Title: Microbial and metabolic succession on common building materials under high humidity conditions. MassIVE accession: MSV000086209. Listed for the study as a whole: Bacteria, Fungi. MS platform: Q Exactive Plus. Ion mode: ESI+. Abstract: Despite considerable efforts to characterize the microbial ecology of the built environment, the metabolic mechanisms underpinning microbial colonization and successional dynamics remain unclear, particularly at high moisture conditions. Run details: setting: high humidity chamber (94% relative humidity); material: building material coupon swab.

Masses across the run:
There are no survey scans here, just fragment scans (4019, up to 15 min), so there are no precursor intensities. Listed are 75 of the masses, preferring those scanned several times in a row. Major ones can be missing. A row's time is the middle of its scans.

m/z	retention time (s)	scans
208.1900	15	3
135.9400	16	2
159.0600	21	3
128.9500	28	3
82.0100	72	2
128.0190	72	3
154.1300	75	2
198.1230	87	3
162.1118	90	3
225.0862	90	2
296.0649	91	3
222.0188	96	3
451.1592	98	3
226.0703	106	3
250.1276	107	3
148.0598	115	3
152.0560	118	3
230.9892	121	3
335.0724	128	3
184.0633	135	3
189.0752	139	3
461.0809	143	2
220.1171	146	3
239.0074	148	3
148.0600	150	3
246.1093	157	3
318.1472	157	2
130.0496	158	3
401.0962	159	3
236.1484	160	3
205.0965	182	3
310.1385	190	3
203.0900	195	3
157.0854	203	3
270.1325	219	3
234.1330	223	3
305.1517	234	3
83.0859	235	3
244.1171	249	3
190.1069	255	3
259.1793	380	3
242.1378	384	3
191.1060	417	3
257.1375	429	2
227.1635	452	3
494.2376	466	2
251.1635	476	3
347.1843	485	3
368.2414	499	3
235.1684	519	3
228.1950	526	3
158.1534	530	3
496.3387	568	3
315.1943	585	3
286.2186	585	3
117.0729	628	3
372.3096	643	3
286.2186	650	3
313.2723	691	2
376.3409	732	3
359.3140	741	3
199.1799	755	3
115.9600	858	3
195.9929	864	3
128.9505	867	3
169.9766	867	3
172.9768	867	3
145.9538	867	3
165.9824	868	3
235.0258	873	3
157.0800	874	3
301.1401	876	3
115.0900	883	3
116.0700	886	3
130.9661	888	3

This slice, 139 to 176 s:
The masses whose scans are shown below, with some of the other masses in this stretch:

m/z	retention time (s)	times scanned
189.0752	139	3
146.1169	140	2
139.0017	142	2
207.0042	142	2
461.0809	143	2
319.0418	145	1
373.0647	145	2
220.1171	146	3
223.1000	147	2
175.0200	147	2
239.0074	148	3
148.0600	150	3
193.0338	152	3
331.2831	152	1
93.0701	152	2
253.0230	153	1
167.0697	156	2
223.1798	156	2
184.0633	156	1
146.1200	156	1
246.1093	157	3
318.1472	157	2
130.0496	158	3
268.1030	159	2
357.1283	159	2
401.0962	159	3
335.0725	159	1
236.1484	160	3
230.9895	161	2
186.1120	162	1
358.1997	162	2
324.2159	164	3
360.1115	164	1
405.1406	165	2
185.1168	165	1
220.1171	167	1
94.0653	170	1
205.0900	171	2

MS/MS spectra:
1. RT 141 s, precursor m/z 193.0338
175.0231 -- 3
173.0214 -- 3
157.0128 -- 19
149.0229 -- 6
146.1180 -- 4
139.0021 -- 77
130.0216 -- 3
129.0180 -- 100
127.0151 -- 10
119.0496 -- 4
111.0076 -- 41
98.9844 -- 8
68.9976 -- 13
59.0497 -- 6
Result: Putatively Citric acid (C6H8O7, [M+H]+): O=C(O)CC(O)(CC(=O)O)C(=O)O. Class: Organic acids and derivatives > Carboxylic acids and derivatives.

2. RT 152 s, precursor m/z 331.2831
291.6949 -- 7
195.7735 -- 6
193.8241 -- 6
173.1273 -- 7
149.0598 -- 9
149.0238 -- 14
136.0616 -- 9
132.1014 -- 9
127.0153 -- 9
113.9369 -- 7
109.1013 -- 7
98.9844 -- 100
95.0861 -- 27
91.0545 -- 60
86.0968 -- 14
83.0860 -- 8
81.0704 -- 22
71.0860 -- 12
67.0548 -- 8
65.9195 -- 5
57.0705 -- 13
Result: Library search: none. Formula: undetermined. Low-mass fragments fit 95.0861 C7H11+, 91.0545 C7H7+, 86.0968 C5H12N+, 81.0704 C6H9+, 57.0705 C4H9+. Often a marker: 91.0545 (benzyl or tropylium); isomers are possible.

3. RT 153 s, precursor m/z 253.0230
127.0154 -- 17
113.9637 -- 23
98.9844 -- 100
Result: Reads as inorganic or metal-containing ion.

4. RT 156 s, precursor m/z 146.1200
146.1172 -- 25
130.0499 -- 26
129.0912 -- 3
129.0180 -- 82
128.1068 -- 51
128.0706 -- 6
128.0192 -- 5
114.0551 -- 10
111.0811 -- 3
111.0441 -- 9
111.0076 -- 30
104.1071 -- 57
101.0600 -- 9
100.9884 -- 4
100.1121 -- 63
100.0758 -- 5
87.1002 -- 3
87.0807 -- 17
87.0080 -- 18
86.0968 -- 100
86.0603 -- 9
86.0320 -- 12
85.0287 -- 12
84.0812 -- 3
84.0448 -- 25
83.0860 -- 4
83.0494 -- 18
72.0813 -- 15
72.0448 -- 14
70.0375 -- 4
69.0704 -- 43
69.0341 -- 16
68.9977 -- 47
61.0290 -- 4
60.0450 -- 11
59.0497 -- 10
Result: Ion formula C7H16NO2+; adduct and structure open.

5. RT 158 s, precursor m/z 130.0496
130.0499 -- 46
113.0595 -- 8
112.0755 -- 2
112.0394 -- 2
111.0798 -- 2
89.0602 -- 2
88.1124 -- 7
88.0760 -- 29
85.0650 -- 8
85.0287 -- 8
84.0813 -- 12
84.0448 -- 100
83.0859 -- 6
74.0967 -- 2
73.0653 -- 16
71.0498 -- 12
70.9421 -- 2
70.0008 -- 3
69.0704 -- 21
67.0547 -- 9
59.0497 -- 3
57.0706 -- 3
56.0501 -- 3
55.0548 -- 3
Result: Peaks explained: 85.0287 C4H5O2+, 84.0448 C4H6NO+, 71.0498 C4H7O+. Ion formula C5H8NO3+; adduct and structure open.

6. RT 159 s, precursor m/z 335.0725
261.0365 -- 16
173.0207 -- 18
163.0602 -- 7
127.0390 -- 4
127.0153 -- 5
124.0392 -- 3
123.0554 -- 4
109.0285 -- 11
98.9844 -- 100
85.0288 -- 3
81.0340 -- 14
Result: Likely formula C9H19O11P ([M+H]+, ion C9H20O11P+). Likely class: Glycerophospholipids.
Candidates for C9H19O11P [M+H]+, with the chance of each: Glycerylphosphoinositol, O=P(O)(OCC(O)CO)OC1C(O)C(O)C(O)C(O)C1O (39%) | O=P(O)(OCC(O)CO)OC1OC(CO)C(O)C(O)C1O (4%) | O=P(O)(OC(CO)CO)OC1C(O)C(O)C(O)C(O)C1O (in silico) (3%) | not listed (54%)

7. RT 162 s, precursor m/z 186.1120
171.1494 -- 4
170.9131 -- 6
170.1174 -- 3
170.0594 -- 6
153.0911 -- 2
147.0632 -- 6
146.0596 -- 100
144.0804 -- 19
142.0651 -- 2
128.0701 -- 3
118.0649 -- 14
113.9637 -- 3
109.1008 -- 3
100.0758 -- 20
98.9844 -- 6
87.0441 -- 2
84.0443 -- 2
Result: Ion formula probably C9H16NO3+. A better scan would help confirm this. Some main peaks are unassigned, so the spectrum may be mixed.

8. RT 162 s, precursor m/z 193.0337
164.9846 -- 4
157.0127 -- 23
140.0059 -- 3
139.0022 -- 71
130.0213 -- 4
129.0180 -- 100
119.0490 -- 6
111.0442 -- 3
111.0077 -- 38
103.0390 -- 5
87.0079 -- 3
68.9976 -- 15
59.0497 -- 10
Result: C6H8O7, seen as [M+H]+. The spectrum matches Citric acid, O=C(O)CC(O)(CC(=O)O)C(=O)O (MSI level 2). Class: Carboxylic acids and derivatives.

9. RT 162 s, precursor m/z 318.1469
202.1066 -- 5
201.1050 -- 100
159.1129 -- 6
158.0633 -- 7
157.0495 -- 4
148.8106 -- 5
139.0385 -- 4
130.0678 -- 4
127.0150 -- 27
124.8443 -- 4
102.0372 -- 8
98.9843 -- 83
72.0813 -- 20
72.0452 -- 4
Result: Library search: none. Formula: undetermined. Low-mass fragments fit 159.1129 C7H15N2O2+, 72.0813 C4H10N+.

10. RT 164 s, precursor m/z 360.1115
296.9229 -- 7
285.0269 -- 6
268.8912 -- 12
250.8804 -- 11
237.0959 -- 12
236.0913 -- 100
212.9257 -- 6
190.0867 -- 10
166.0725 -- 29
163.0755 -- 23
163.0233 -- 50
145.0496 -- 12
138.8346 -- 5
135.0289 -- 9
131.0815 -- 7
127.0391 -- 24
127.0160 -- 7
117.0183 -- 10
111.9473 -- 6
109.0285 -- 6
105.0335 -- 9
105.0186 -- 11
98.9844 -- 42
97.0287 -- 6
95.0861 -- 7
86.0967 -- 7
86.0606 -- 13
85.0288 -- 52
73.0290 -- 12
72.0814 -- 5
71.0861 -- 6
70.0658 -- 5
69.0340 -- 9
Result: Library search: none. Formula: undetermined. Low-mass fragments fit 127.0391 C6H7O3+, 105.0186 C3H5O4+, 86.0606 C4H8NO+, 85.0288 C4H5O2+, 73.0290 C3H5O2+.

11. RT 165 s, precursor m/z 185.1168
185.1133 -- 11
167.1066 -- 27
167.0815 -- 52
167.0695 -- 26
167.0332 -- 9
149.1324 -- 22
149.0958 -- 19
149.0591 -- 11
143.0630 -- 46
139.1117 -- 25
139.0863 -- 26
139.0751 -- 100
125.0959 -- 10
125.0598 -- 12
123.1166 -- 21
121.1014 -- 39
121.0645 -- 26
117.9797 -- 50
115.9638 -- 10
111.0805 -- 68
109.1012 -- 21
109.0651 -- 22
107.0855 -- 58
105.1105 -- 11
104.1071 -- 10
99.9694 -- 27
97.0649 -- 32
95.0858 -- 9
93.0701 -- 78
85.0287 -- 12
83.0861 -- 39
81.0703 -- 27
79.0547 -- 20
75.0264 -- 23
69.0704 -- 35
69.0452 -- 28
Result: Fragment formulas: 139.0751 C8H11O2+, 93.0701 C7H9+. Ion formula C10H17O3+; adduct and structure open.
Candidates for C10H16O3 [M+H]+, with the chance of each: CC12CCC(=O)OC1CCCCO2 (15%) | 1,6,6-trimethyl-2,7-dioxabicyclo[3.2.2]nonan-3-one, CC12CCC(CC(=O)O1)C(C)(C)O2 (6%) | ethyl 2-(2-oxocyclohexyl)acetate, CCOC(=O)CC1CCCCC1=O (4%) | not listed (75%)

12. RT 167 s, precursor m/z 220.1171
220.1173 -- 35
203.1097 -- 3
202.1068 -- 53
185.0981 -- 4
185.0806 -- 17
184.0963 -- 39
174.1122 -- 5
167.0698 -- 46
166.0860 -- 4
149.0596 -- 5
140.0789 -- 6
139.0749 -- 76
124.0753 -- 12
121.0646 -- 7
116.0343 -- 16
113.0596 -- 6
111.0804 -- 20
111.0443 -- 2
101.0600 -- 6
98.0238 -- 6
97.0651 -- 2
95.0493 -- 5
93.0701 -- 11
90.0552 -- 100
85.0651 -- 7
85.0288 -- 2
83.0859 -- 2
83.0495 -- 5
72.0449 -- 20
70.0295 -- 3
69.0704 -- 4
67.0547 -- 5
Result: Fragments: 139.0749 C8H11O2+, 90.0552 C3H8NO2+. Ion formula C9H18NO5+; adduct and structure open.

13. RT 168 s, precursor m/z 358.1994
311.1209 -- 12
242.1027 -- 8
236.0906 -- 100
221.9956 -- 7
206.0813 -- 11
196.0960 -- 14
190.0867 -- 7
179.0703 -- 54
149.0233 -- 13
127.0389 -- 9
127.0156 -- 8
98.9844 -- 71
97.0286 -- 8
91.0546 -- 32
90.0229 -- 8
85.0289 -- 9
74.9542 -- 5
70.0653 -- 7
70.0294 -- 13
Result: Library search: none. Formula: undetermined. Low-mass fragments fit 127.0389 C6H7O3+, 97.0286 C5H5O2+, 91.0546 C7H7+, 85.0289 C4H5O2+, 70.0294 C3H4NO+. Often a marker: 91.0546 (benzyl or tropylium); isomers are possible.

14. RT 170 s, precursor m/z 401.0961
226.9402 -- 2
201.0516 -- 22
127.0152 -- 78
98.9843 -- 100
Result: Ion formula probably C10H27O12P2+.

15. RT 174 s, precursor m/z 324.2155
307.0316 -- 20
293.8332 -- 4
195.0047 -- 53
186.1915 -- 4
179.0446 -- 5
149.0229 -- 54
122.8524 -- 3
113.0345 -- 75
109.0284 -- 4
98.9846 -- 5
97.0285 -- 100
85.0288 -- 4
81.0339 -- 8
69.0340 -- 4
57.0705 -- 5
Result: [M+NH4]+ of C18H26O4; a weak lead is Dipentyl phthalate, CCCCCOC(=O)c1ccccc1C(=O)OCCCCC or something close to it. Likely class: Benzene and substituted derivatives.
Candidates for C18H26O4 [M+NH4]+, with the chance of each: Dipentyl phthalate, CCCCCOC(=O)c1ccccc1C(=O)OCCCCC (37%) | Monoisodecyl phthalate, CC(C)CCCCCCCOC(=O)c1ccccc1C(=O)O (6%) | Diisopentyl phthalate, CC(C)CCOC(=O)c1ccccc1C(=O)OCCC(C)C (5%) | CCC(C)COC(=O)c1ccccc1C(=O)OCC(C)CC (4%) | not listed (48%)

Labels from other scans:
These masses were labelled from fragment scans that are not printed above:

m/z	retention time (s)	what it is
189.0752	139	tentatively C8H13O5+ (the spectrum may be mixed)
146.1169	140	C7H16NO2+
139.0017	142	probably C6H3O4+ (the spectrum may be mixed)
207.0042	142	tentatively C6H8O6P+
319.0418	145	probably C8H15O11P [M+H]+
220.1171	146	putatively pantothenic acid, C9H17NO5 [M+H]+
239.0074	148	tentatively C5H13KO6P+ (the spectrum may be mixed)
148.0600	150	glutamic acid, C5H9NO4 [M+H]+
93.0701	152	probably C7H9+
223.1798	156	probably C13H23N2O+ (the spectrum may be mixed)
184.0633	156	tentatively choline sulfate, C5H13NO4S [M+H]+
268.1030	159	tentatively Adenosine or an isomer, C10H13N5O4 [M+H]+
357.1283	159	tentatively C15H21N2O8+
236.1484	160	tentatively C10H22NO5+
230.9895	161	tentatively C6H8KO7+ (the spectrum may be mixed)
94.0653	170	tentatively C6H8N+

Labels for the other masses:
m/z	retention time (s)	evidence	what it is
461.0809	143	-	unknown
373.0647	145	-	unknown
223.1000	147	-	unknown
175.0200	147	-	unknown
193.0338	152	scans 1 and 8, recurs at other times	putatively Citric acid, C6H8O7 [M+H]+ (perhaps background, or a peak's tail)
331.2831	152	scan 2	unknown
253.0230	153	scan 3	probably an inorganic or metal-containing ion
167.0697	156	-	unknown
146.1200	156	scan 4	C7H16NO2+
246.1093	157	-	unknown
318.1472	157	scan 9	unknown
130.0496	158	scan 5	C5H8NO3+
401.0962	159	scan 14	tentatively C10H27O12P2+
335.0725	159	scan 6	probably C9H19O11P [M+H]+
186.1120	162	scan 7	tentatively C9H16NO3+ (the spectrum may be mixed)
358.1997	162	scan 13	unknown
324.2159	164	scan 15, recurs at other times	tentatively Dipentyl phthalate or an isomer, C18H26O4 [M+NH4]+, usually a lab contaminant (perhaps background, or a peak's tail)
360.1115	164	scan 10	unknown
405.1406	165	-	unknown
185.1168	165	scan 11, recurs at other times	C10H17O3+ (perhaps background, or a peak's tail)
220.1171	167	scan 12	C9H18NO5+
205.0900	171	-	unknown